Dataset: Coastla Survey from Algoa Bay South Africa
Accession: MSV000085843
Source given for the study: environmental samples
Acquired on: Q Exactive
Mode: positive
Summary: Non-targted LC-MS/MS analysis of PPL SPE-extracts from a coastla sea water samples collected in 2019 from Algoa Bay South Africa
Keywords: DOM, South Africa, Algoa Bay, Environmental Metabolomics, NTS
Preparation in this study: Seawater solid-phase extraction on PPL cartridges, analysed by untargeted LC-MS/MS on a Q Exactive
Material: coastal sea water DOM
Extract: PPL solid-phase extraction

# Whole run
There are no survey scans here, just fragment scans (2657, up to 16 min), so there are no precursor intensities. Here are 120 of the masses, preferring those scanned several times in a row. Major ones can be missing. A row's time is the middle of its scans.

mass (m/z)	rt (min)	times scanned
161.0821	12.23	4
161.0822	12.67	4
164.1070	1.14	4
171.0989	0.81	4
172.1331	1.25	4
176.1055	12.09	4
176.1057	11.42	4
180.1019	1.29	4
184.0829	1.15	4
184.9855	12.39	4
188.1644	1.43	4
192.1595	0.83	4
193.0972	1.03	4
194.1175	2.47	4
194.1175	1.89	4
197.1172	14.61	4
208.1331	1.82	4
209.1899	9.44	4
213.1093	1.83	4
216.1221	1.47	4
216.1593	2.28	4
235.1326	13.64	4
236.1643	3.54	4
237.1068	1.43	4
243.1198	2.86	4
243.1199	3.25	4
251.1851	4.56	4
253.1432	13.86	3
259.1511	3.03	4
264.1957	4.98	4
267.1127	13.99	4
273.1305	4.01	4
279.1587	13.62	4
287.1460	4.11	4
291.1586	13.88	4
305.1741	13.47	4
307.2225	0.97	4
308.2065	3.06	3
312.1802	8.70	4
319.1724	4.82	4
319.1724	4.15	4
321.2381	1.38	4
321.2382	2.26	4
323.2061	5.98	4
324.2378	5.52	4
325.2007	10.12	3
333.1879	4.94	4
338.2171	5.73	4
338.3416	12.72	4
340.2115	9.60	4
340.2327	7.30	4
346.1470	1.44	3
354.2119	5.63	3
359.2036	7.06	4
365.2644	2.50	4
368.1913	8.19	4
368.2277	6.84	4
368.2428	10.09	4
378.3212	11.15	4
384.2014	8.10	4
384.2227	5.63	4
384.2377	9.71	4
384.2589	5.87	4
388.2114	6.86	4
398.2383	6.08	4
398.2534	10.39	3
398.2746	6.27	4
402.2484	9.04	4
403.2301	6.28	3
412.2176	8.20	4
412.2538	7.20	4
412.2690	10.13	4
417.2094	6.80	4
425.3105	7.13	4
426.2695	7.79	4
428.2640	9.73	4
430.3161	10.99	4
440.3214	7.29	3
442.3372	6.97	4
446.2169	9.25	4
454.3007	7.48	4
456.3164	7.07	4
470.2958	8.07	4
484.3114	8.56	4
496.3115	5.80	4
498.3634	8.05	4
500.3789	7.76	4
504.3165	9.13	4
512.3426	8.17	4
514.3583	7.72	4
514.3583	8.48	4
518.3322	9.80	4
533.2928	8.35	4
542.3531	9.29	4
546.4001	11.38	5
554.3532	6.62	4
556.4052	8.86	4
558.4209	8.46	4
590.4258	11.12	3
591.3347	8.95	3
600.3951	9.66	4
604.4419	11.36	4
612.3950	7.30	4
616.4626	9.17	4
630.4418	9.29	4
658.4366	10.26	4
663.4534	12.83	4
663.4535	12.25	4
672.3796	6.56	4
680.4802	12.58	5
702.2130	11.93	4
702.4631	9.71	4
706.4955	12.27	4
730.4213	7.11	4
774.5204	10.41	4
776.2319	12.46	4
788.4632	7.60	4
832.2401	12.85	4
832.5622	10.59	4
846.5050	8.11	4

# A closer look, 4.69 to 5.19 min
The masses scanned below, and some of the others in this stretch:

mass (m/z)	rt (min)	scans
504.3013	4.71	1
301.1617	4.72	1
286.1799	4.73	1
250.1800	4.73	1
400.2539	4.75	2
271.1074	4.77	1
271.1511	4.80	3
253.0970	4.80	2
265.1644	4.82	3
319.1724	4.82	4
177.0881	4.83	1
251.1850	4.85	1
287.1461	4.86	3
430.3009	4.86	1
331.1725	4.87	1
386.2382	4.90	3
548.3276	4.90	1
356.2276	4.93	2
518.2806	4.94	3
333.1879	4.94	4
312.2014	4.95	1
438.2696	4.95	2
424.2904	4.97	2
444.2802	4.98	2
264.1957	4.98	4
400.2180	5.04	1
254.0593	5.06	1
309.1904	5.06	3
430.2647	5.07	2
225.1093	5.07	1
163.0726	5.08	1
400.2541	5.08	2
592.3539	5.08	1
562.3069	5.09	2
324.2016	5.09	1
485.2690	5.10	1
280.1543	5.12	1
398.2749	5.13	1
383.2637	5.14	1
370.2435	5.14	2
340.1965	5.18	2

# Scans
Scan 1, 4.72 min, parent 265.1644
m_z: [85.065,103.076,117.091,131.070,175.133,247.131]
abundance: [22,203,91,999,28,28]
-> Ion formula C12H25O6+; adduct and structure open. (p = 0.99).
Fragment ions: 103.076 = C5H11O2+ | 117.091 = C6H13O2+ | 131.070 = C6H11O3+

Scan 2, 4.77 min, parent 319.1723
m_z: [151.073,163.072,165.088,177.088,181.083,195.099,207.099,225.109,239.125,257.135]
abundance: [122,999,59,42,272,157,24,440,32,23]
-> Ion formula C13H28NaO7+; adduct and structure open. Another ion of the same compound would help confirm this. (p = 0.95)

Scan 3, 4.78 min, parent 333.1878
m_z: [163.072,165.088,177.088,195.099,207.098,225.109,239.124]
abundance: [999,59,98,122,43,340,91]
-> C12H25N6O5+; most likely C12H24N6O5 as [M+H]+. No structure assigned. (p = 0.98).
Fragment ions: 195.099 = C6H15N2O5+ | 207.098 = C7H15N2O5+ | 239.124 = C9H15N6O2+
Structure candidates for C12H24N6O5 [M+H]+, most likely first: COCN(COC)c1nc(NCO)nc(N(COC)COC)n1 (0.47) | COCNc1nc(N(CO)COC)nc(N(COC)COC)n1 (0.30) | other (0.23)

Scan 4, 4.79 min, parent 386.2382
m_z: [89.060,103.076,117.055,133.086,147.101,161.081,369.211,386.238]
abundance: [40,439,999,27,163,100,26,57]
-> [M+NH4]+ of C16H32O9; best candidate, uncertain: COCCOCCOCCOCCOCCOCCOCC(=O)OC. (p = 0.68). Class: Carboxylic acids and derivatives.
Fragment ions: 89.060 = C4H9O2+ | 103.076 = C5H11O2+ | 117.055 = C5H9O3+ | 147.101 = C7H15O3+ | 161.081 = C7H13O4+ | 386.238 = precursor
Structure candidates for C16H32O9 [M+NH4]+, most likely first: COCCOCCOCCOCCOCCOCCOCC(=O)OC (0.68) | COCCOCCOCCOCCOCCOCCOCCC(=O)O (0.03) | other (0.29)

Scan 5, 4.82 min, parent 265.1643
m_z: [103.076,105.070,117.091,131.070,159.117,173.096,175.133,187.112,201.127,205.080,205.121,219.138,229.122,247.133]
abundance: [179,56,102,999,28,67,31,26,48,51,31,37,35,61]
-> C12H25O6+; most likely C12H24O6 as [M+H]+. No structure assigned. (p = 0.93).
Fragment ions: 103.076 = C5H11O2+ | 105.070 = C8H9+ | 117.091 = C6H13O2+ | 131.070 = C6H11O3+
Structure candidates for C12H24O6 [M+H]+, most likely first: 2-[2-(2-hydroxypropoxy)propoxy]propyl 2-hydroxypropanoate, CC(O)COC(C)COC(C)COC(=O)C(C)O (0.10) | CC(O)COC(C)COC(C)COC(C)C(=O)O (in silico) (0.05) | other (0.85)

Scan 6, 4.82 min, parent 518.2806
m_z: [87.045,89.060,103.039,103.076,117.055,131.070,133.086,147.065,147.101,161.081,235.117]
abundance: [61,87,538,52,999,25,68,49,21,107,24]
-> [M+NH4]+ of C21H40O13; best candidate, uncertain: COC(=O)COCCOCCOCCOCCOCCOCCOCCOCCOCC(=O)O. (p = 0.67).
Fragment ions: 87.045 = C4H7O2+ | 89.060 = C4H9O2+ | 103.039 = C4H7O3+ | 103.076 = C5H11O2+ | 117.055 = C5H9O3+ | 133.086 = C6H13O3+ | 147.065 = C6H11O4+ | 161.081 = C7H13O4+
Structure candidates for C21H40O13 [M+NH4]+, most likely first: COC(=O)COCCOCCOCCOCCOCCOCCOCCOCCOCC(=O)O (0.67) | other (0.33)

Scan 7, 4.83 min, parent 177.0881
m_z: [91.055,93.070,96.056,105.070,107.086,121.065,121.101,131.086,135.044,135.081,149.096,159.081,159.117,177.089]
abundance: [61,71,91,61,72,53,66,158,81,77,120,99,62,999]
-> Ion formula probably C9H14NaO2+. Another ion of the same compound would help confirm this.

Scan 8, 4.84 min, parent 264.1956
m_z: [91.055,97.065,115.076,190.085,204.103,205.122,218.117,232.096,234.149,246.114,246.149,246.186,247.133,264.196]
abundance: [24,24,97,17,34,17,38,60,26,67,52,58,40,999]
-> Ion formula C16H26NO2+; adduct and structure open.

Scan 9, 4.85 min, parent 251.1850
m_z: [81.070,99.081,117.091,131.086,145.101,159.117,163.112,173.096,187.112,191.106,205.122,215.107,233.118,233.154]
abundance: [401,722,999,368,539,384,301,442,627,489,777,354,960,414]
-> By mass alone: 117.091 C6H13O2+.

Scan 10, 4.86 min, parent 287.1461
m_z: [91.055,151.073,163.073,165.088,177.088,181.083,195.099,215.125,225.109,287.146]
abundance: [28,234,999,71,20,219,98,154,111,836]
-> Comes out with scan 5, and together they fit one molecule, C12H24O6, as [M+H]+ there and [M+Na]+ here. That would make the ion C12H24NaO6+.

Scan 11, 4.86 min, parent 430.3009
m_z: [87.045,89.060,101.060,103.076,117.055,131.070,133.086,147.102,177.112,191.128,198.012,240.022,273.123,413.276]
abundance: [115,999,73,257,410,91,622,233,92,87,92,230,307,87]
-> C19H44NO9+; most likely C19H40O9 as [M+NH4]+. No structure assigned. (p = 0.94).
Fragment ions: 87.045 = C4H7O2+ | 89.060 = C4H9O2+ | 101.060 = C5H9O2+ | 103.076 = C5H11O2+ | 117.055 = C5H9O3+ | 131.070 = C6H11O3+ | 133.086 = C6H13O3+ | 147.102 = C7H15O3+ | 177.112 = C8H17O4+ | 191.128 = C9H19O4+ | 413.276 = C19H41O9+ (loss of NH3)

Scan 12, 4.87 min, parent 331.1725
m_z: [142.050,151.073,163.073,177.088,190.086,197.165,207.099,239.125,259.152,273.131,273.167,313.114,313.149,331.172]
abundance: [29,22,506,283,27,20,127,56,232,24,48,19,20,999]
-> Ion formula probably C12H23N6O5+. This scan alone may not settle the call. (p = 0.75).
Fragment ions: 142.050 = C6H8NO3+ | 163.073 = C6H7N6+ | 177.088 = C7H9N6+ | 239.125 = C9H15N6O2+ (loss of C3H8O3) | 259.152 = C9H19N6O3+ (loss of C3H4O2) | 273.131 = C9H17N6O4+ (loss of C3H6O) | 273.167 = C10H21N6O3+ (loss of C2H2O2) | 331.172 = precursor
Structure candidates, most likely first: COCN(COC)c1nc(NC=O)nc(N(COC)COC)n1 as [M+H]+ (0.06) | COCN(CO)c1nc(N(CO)COC)nc(N(CO)COC)n1 as [M+H-H2O]+ (0.04) | COCN(CO)c1nc(N(CO)CO)nc(N(COC)COC)n1 as [M+H-H2O]+ (0.03) | other (0.87)

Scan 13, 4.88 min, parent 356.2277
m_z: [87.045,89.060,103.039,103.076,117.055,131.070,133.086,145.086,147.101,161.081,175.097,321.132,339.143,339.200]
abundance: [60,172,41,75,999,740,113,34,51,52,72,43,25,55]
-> C15H34NO8+; most likely C15H30O8 as [M+NH4]+. No structure assigned. (p = 0.99). Class: Carboxylic acids and derivatives.
Fragment ions: 87.045 = C4H7O2+ | 89.060 = C4H9O2+ | 103.039 = C4H7O3+ | 103.076 = C5H11O2+ | 117.055 = C5H9O3+ | 131.070 = C6H11O3+ | 133.086 = C6H13O3+ | 147.101 = C7H15O3+ | 161.081 = C7H13O4+ | 175.097 = C8H15O4+
Structure candidates for C15H30O8 [M+NH4]+, most likely first: COCCOCCOCCOCCOCCOCCC(=O)OC (0.11) | CCOC(=O)COCCOCCOCCOCCOCCOC (0.03) | other (0.86)

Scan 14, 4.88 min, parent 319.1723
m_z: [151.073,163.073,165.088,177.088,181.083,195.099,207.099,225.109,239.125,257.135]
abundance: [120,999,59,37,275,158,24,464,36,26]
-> Ion formula C13H28NaO7+; adduct and structure open. Another ion of the same compound would help confirm this. (p = 0.96)

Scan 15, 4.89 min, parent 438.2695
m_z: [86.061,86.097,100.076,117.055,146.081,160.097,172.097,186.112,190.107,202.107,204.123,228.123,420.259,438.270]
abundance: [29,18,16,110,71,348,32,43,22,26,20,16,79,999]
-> Precursor ion composition C20H40NO9+; no structure assigned.
Fragment ions: 86.061 = C4H8NO+ | 86.097 = C5H12N+ | 100.076 = C5H10NO+ | 117.055 = C5H9O3+ | 146.081 = C6H12NO3+ | 160.097 = C7H14NO3+ | 172.097 = C8H14NO3+ | 186.112 = C9H16NO3+ | 190.107 = C8H16NO4+ | 202.107 = C9H16NO4+ | 204.123 = C9H18NO4+ | 228.123 = C11H18NO4+ | 420.259 = C20H38NO8+ (loss of H2O) | 438.270 = precursor

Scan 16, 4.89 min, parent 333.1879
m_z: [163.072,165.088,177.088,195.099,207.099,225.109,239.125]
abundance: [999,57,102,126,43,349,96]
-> C12H25N6O5+; most likely C12H24N6O5 as [M+H]+. No structure assigned. (p = 0.98).
Fragment ions: 195.099 = C6H15N2O5+ | 207.099 = C7H15N2O5+ | 239.125 = C9H15N6O2+
Structure candidates for C12H24N6O5 [M+H]+, most likely first: COCN(COC)c1nc(NCO)nc(N(COC)COC)n1 (0.47) | COCNc1nc(N(CO)COC)nc(N(COC)COC)n1 (0.30) | other (0.23)

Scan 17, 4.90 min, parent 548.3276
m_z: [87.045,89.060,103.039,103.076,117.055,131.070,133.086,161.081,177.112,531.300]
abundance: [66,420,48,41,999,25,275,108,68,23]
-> [M+NH4]+ of C23H46O13, probably COC(=O)COCCOCCOCCOCCOCCOCCOCCOCCOCCOCCO. (p = 0.73). Class: Carboxylic acids and derivatives.
Fragment ions: 87.045 = C4H7O2+ | 89.060 = C4H9O2+ (piece *CCOCCO) | 103.039 = C4H7O3+ | 103.076 = C5H11O2+ | 117.055 = C5H9O3+ | 133.086 = C6H13O3+ (piece *CCOCCOCCO) | 161.081 = C7H13O4+ | 177.112 = C8H17O4+ (piece *CCOCCOCCOCCO)
Structure candidates for C23H46O13 [M+NH4]+, most likely first: COC(=O)COCCOCCOCCOCCOCCOCCOCCOCCOCCOCCO (0.73) | O=C(O)CCOCCOCCOCCOCCOCCOCCOCCOCCOCCOCCO (0.04) | other (0.23)

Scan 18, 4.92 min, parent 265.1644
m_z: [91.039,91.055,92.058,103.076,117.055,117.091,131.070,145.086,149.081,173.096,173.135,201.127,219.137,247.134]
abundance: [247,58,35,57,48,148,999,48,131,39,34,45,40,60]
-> C12H25O6+; most likely C12H24O6 as [M+H]+. No structure assigned. (p = 0.96).
Fragment ions: 91.039 = C3H7O3+ | 91.055 = C7H7+ | 103.076 = C5H11O2+ | 117.055 = C5H9O3+ | 117.091 = C6H13O2+ | 131.070 = C6H11O3+ | 145.086 = C7H13O3+ | 149.081 = C6H13O4+

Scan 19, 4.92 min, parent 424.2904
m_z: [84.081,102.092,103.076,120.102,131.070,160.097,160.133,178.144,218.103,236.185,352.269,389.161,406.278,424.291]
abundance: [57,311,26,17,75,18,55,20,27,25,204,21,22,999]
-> Formula only (level 4): ion C20H42NO8+; adduct uncertain.
Fragment ions: 84.081 = C5H10N+ | 102.092 = C5H12NO+ | 103.076 = C5H11O2+ | 120.102 = C5H14NO2+ | 131.070 = C6H11O3+ | 160.097 = C7H14NO3+ | 160.133 = C8H18NO2+ | 178.144 = C8H20NO3+ | 218.103 = C9H16NO5+ | 236.185 = C11H26NO4+ | 352.269 = C17H38NO6+ (loss of C3H4O2) | 424.291 = precursor

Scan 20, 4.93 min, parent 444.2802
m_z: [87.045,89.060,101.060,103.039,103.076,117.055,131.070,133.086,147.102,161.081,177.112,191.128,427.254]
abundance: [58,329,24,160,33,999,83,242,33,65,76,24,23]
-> C19H42NO10+; most likely C19H38O10 as [M+NH4]+. No structure assigned. (p = 0.95).
Fragment ions: 87.045 = C4H7O2+ | 89.060 = C4H9O2+ | 103.039 = C4H7O3+ | 117.055 = C5H9O3+ | 131.070 = C6H11O3+ | 133.086 = C6H13O3+ | 161.081 = C7H13O4+ | 177.112 = C8H17O4+

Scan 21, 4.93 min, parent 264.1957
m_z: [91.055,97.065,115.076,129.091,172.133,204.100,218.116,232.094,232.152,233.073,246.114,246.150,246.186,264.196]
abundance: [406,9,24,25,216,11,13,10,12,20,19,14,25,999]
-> C16H26NO2+; most likely C16H26NO2 as [M]+. No structure assigned. (p = 0.91).
Fragment ions: 91.055 = C7H7+ | 115.076 = C6H11O2+ | 129.091 = C7H13O2+ | 172.133 = C9H18NO2+ (loss of C7H8) | 246.186 = C16H24NO+ (loss of H2O) | 264.196 = precursor
Structure candidates, most likely first: COC(=O)CCCCC[N+](C)(C)Cc1ccccc1 as [M]+ (in silico) (0.21) | methyl 6-[benzyl(ethyl)amino]hexanoate, CCN(CCCCCC(=O)OC)Cc1ccccc1 as [M+H]+ (0.09) | other (0.70)

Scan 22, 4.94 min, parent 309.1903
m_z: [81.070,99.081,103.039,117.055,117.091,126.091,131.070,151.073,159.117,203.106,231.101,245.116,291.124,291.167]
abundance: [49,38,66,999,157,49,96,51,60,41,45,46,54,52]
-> C14H29O7+; most likely C14H28O7 as [M+H]+. No structure assigned. (p = 0.92).
Fragment ions: 81.070 = C6H9+ | 103.039 = C4H7O3+ | 117.055 = C5H9O3+ | 117.091 = C6H13O2+ | 131.070 = C6H11O3+ | 159.117 = C12H15+

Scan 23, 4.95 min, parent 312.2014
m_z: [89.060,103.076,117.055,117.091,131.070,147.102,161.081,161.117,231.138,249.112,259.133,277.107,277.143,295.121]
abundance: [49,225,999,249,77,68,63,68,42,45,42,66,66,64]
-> C13H30NO7+; most likely C13H26O7 as [M+NH4]+. No structure assigned. (p = 0.95). Class: Carboxylic acids and derivatives.
Fragment ions: 89.060 = C4H9O2+ | 103.076 = C5H11O2+ | 117.055 = C5H9O3+ | 117.091 = C6H13O2+ | 131.070 = C6H11O3+ | 147.102 = C7H15O3+ | 161.081 = C7H13O4+ | 161.117 = C8H17O3+
Structure candidates for C13H26O7 [M+NH4]+, most likely first: CCOCCOCCOCCOCCOCC(=O)OC (0.23) | CCOC(=O)COCCOCCOCCOCCOC (0.06) | other (0.71)

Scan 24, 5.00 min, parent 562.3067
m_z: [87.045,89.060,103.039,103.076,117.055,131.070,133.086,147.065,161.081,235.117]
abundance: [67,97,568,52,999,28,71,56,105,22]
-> [M+NH4]+ of C23H44O14; best candidate, uncertain: COC(=O)COCCOCCOCCOCCOCCOCCOCCOCCOCCOCC(=O)O. (p = 0.63). Class: Carboxylic acids and derivatives.
Fragment ions: 87.045 = C4H7O2+ | 89.060 = C4H9O2+ | 103.039 = C4H7O3+ | 103.076 = C5H11O2+ | 117.055 = C5H9O3+ | 133.086 = C6H13O3+ | 147.065 = C6H11O4+ | 161.081 = C7H13O4+
Structure candidates for C23H44O14 [M+NH4]+, most likely first: COC(=O)COCCOCCOCCOCCOCCOCCOCCOCCOCCOCC(=O)O (0.63) | other (0.37)

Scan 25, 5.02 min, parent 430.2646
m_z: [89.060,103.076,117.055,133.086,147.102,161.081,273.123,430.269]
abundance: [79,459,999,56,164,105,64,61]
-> [M+NH4]+ of C18H36O10; best candidate, uncertain: COCCOCCOCCOCCOCCOCCOCCOCC(=O)OC. (p = 0.68). Class: Carboxylic acids and derivatives.
Fragment ions: 89.060 = C4H9O2+ | 103.076 = C5H11O2+ | 117.055 = C5H9O3+ | 133.086 = C6H13O3+ | 147.102 = C7H15O3+ | 161.081 = C7H13O4+ | 430.269 = precursor
Structure candidates for C18H36O10 [M+NH4]+, most likely first: COCCOCCOCCOCCOCCOCCOCCOCC(=O)OC (0.68) | COCCOCCOCCOCCOCCOCCOCCOCCC(=O)O (0.05) | other (0.27)

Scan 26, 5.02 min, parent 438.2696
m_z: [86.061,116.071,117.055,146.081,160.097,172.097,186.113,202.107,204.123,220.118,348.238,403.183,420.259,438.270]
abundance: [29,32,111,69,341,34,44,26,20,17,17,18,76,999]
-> Level 4: C20H40NO9+.
Fragment ions: 86.061 = C4H8NO+ | 116.071 = C5H10NO2+ | 117.055 = C5H9O3+ | 146.081 = C6H12NO3+ | 160.097 = C7H14NO3+ | 172.097 = C8H14NO3+ | 186.113 = C9H16NO3+ | 202.107 = C9H16NO4+ | 204.123 = C9H18NO4+ | 220.118 = C9H18NO5+ | 348.238 = C17H34NO6+ (loss of C3H6O3) | 420.259 = C20H38NO8+ (loss of H2O) | 438.270 = precursor

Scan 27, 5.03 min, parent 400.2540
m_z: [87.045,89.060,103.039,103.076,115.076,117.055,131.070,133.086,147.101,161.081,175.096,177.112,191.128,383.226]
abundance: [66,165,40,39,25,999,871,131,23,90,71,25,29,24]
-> C17H38NO9+; most likely C17H34O9 as [M+NH4]+. No structure assigned. (p = 0.98).
Fragment ions: 87.045 = C4H7O2+ | 89.060 = C4H9O2+ | 117.055 = C5H9O3+ | 131.070 = C6H11O3+ | 133.086 = C6H13O3+ | 161.081 = C7H13O4+ | 175.096 = C8H15O4+

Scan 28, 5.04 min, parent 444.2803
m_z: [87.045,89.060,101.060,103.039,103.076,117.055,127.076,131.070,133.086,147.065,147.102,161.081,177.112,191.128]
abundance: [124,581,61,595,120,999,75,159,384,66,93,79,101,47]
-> C19H42NO10+; most likely C19H38O10 as [M+NH4]+. No structure assigned. (p = 0.96).
Fragment ions: 87.045 = C4H7O2+ | 89.060 = C4H9O2+ | 101.060 = C5H9O2+ | 103.039 = C4H7O3+ | 103.076 = C5H11O2+ | 117.055 = C5H9O3+ | 127.076 = C7H11O2+ | 131.070 = C6H11O3+ | 133.086 = C6H13O3+ | 147.065 = C6H11O4+ | 147.102 = C7H15O3+ | 161.081 = C7H13O4+ | 177.112 = C8H17O4+ | 191.128 = C9H19O4+

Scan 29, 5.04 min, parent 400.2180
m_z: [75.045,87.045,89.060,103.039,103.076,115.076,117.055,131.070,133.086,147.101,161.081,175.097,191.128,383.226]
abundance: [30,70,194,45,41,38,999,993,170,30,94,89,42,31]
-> C16H34NO10+; most likely C16H30O10 as [M+NH4]+. No structure assigned. (p = 0.71).
Fragment ions: 87.045 = C4H7O2+ | 89.060 = C4H9O2+ | 103.039 = C4H7O3+ | 103.076 = C5H11O2+ | 117.055 = C5H9O3+ | 131.070 = C6H11O3+ | 133.086 = C6H13O3+ | 161.081 = C7H13O4+ | 175.097 = C8H15O4+ | 191.128 = C9H19O4+

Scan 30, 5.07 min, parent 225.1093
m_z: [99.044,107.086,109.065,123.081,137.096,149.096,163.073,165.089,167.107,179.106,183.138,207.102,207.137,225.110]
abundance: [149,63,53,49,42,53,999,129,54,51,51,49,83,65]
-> Ion formula probably C10H18NaO4+. This spectrum alone may not be enough to confirm it. (p = 0.66).
Fragment ions: 99.044 = C5H7O2+ | 107.086 = C8H11+ | 109.065 = C7H9O+ | 123.081 = C8H11O+ | 137.096 = C9H13O+ | 149.096 = C10H13O+ | 163.073 = C8H12NaO2+ (loss of C2H6O2) | 165.089 = C8H14NaO2+ (loss of C2H4O2) | 167.107 = C10H15O2+ | 225.110 = precursor

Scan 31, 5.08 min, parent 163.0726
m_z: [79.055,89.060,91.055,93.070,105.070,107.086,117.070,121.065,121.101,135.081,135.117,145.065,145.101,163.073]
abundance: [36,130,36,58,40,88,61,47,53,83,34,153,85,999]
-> Ion formula probably C6H7N6+. Possibly formed in the source.

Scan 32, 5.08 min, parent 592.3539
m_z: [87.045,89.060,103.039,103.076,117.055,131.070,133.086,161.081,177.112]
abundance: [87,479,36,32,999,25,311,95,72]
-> [M+NH4]+ of C25H50O14, probably COC(=O)COCCOCCOCCOCCOCCOCCOCCOCCOCCOCCOCCO. (p = 0.74).
Fragment ions: 87.045 = C4H7O2+ | 89.060 = C4H9O2+ (piece *CCOCCO) | 117.055 = C5H9O3+ | 133.086 = C6H13O3+ (piece *CCOCCOCCO) | 161.081 = C7H13O4+ | 177.112 = C8H17O4+ (piece *CCOCCOCCOCCO)
Structure candidates for C25H50O14 [M+NH4]+, most likely first: COC(=O)COCCOCCOCCOCCOCCOCCOCCOCCOCCOCCOCCO (0.74) | other (0.26)

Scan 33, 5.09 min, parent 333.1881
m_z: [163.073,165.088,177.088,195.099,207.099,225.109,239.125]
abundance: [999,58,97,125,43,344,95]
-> C12H25N6O5+; most likely C12H24N6O5 as [M+H]+. No structure assigned. (p = 0.98).
Fragment ions: 163.073 = C6H7N6+ | 165.088 = C6H9N6+ | 177.088 = C7H9N6+ | 239.125 = C9H15N6O2+
Structure candidates for C12H24N6O5 [M+H]+, most likely first: COCN(COC)c1nc(NCO)nc(N(COC)COC)n1 (0.47) | COCNc1nc(N(CO)COC)nc(N(COC)COC)n1 (0.30) | other (0.23)

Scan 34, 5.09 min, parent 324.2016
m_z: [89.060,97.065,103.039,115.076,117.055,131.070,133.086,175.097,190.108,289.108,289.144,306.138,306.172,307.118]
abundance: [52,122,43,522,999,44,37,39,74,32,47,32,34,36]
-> C14H30NO7+; most likely C14H26O7 as [M+NH4]+. No structure assigned. (p = 0.95).
Fragment ions: 89.060 = C4H9O2+ | 97.065 = C6H9O+ | 103.039 = C4H7O3+ | 115.076 = C6H11O2+ | 117.055 = C5H9O3+ | 131.070 = C6H11O3+ | 190.108 = C8H16NO4+
Structure candidates for C14H26O7 [M+NH4]+, most likely first: C=CCOCCOCCOCCOCCOCC(=O)OC (0.10) | other (0.90)

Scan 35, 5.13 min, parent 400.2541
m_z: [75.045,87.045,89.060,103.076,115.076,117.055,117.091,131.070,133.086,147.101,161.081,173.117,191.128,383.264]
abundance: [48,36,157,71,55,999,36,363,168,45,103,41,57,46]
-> C17H38NO9+; most likely C17H34O9 as [M+NH4]+. No structure assigned. (p = 0.99).
Fragment ions: 75.045 = C3H7O2+ | 89.060 = C4H9O2+ | 103.076 = C5H11O2+ | 115.076 = C6H11O2+ | 117.055 = C5H9O3+ | 131.070 = C6H11O3+ | 133.086 = C6H13O3+ | 147.101 = C7H15O3+ | 161.081 = C7H13O4+ | 173.117 = C9H17O3+ | 191.128 = C9H19O4+

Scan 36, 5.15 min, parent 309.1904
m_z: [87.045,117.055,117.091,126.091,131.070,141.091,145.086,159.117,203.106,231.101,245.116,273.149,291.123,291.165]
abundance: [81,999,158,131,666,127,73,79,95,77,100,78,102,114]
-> C14H29O7+; most likely C14H28O7 as [M+H]+. No structure assigned. (p = 0.90).
Fragment ions: 87.045 = C4H7O2+ | 117.055 = C5H9O3+ | 117.091 = C6H13O2+ | 131.070 = C6H11O3+ | 141.091 = C8H13O2+ | 145.086 = C7H13O3+ | 159.117 = C12H15+

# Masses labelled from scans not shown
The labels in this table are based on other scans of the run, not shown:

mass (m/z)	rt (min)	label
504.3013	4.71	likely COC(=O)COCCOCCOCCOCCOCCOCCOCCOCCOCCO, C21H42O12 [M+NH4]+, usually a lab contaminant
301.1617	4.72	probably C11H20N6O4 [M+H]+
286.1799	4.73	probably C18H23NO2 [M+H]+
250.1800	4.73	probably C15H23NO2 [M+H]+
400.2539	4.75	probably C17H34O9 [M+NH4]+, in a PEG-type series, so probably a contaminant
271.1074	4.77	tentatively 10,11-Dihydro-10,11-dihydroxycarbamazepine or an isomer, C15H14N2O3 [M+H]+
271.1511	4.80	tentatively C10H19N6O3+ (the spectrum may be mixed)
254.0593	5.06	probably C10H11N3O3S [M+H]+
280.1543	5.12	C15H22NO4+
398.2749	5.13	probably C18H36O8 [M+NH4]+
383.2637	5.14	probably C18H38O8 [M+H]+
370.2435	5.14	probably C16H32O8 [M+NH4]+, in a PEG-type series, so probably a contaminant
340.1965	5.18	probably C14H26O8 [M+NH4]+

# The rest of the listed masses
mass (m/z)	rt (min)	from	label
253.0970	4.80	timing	probably [M+H-H2O]+ of the molecule that gives 271.1074 (tentatively 10,11-Dihydro-10,11-dihydroxycarbamazepine or an isomer)
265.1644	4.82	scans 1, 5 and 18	probably C12H24O6 [M+H]+
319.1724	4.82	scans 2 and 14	probably C13H28NaO7+
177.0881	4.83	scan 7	tentatively C9H14NaO2+
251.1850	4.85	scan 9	no label
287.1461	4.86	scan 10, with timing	probably [M+Na]+ of the molecule that gives 265.1644 (C12H24O6)
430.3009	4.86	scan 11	probably C19H40O9 [M+NH4]+
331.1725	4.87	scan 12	tentatively C12H23N6O5+
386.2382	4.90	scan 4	tentatively COCCOCCOCCOCCOCCOCCOCC(=O)OC, C16H32O9 [M+NH4]+, usually a lab contaminant
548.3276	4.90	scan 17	likely COC(=O)COCCOCCOCCOCCOCCOCCOCCOCCOCCOCCO, C23H46O13 [M+NH4]+, usually a lab contaminant
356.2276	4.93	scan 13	probably C15H30O8 [M+NH4]+, in a PEG-type series, so probably a contaminant
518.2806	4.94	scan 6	tentatively COC(=O)COCCOCCOCCOCCOCCOCCOCCOCCOCC(=O)O, C21H40O13 [M+NH4]+, usually a lab contaminant
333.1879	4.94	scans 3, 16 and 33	probably C12H24N6O5 [M+H]+
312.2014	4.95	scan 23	probably C13H26O7 [M+NH4]+, in a PEG-type series, so probably a contaminant
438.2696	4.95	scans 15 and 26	C20H40NO9+
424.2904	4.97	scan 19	C20H42NO8+
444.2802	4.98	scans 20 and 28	probably C19H38O10 [M+NH4]+, in a PEG-type series, so probably a contaminant
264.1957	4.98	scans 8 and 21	probably C16H26NO2 [M]+
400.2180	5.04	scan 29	probably C16H30O10 [M+NH4]+, in a PEG-type series, so probably a contaminant
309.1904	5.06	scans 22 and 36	probably C14H28O7 [M+H]+
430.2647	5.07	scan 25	tentatively COCCOCCOCCOCCOCCOCCOCCOCC(=O)OC, C18H36O10 [M+NH4]+, usually a lab contaminant
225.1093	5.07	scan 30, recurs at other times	tentatively C10H18NaO4+ (perhaps background, or a peak's tail)
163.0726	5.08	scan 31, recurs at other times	tentatively C6H7N6+ (perhaps background, or a peak's tail)
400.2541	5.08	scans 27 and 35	probably C17H34O9 [M+NH4]+, in a PEG-type series, so probably a contaminant
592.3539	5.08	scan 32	likely COC(=O)COCCOCCOCCOCCOCCOCCOCCOCCOCCOCCOCCO, C25H50O14 [M+NH4]+, usually a lab contaminant
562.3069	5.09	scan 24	tentatively COC(=O)COCCOCCOCCOCCOCCOCCOCCOCCOCCOCC(=O)O, C23H44O14 [M+NH4]+, usually a lab contaminant
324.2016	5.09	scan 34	probably C14H26O7 [M+NH4]+
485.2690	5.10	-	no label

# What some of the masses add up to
- At 4.77 min, 2 masses probably come from one molecule, tentatively 10,11-Dihydro-10,11-dihydroxycarbamazepine or an isomer (C15H14N2O3): 271.1074 [M+H]+ and 253.0970 [M+H-H2O]+.
- At 4.82 min, 2 masses probably come from one molecule, C12H24O6: 265.1644 [M+H]+ and 287.1461 [M+Na]+.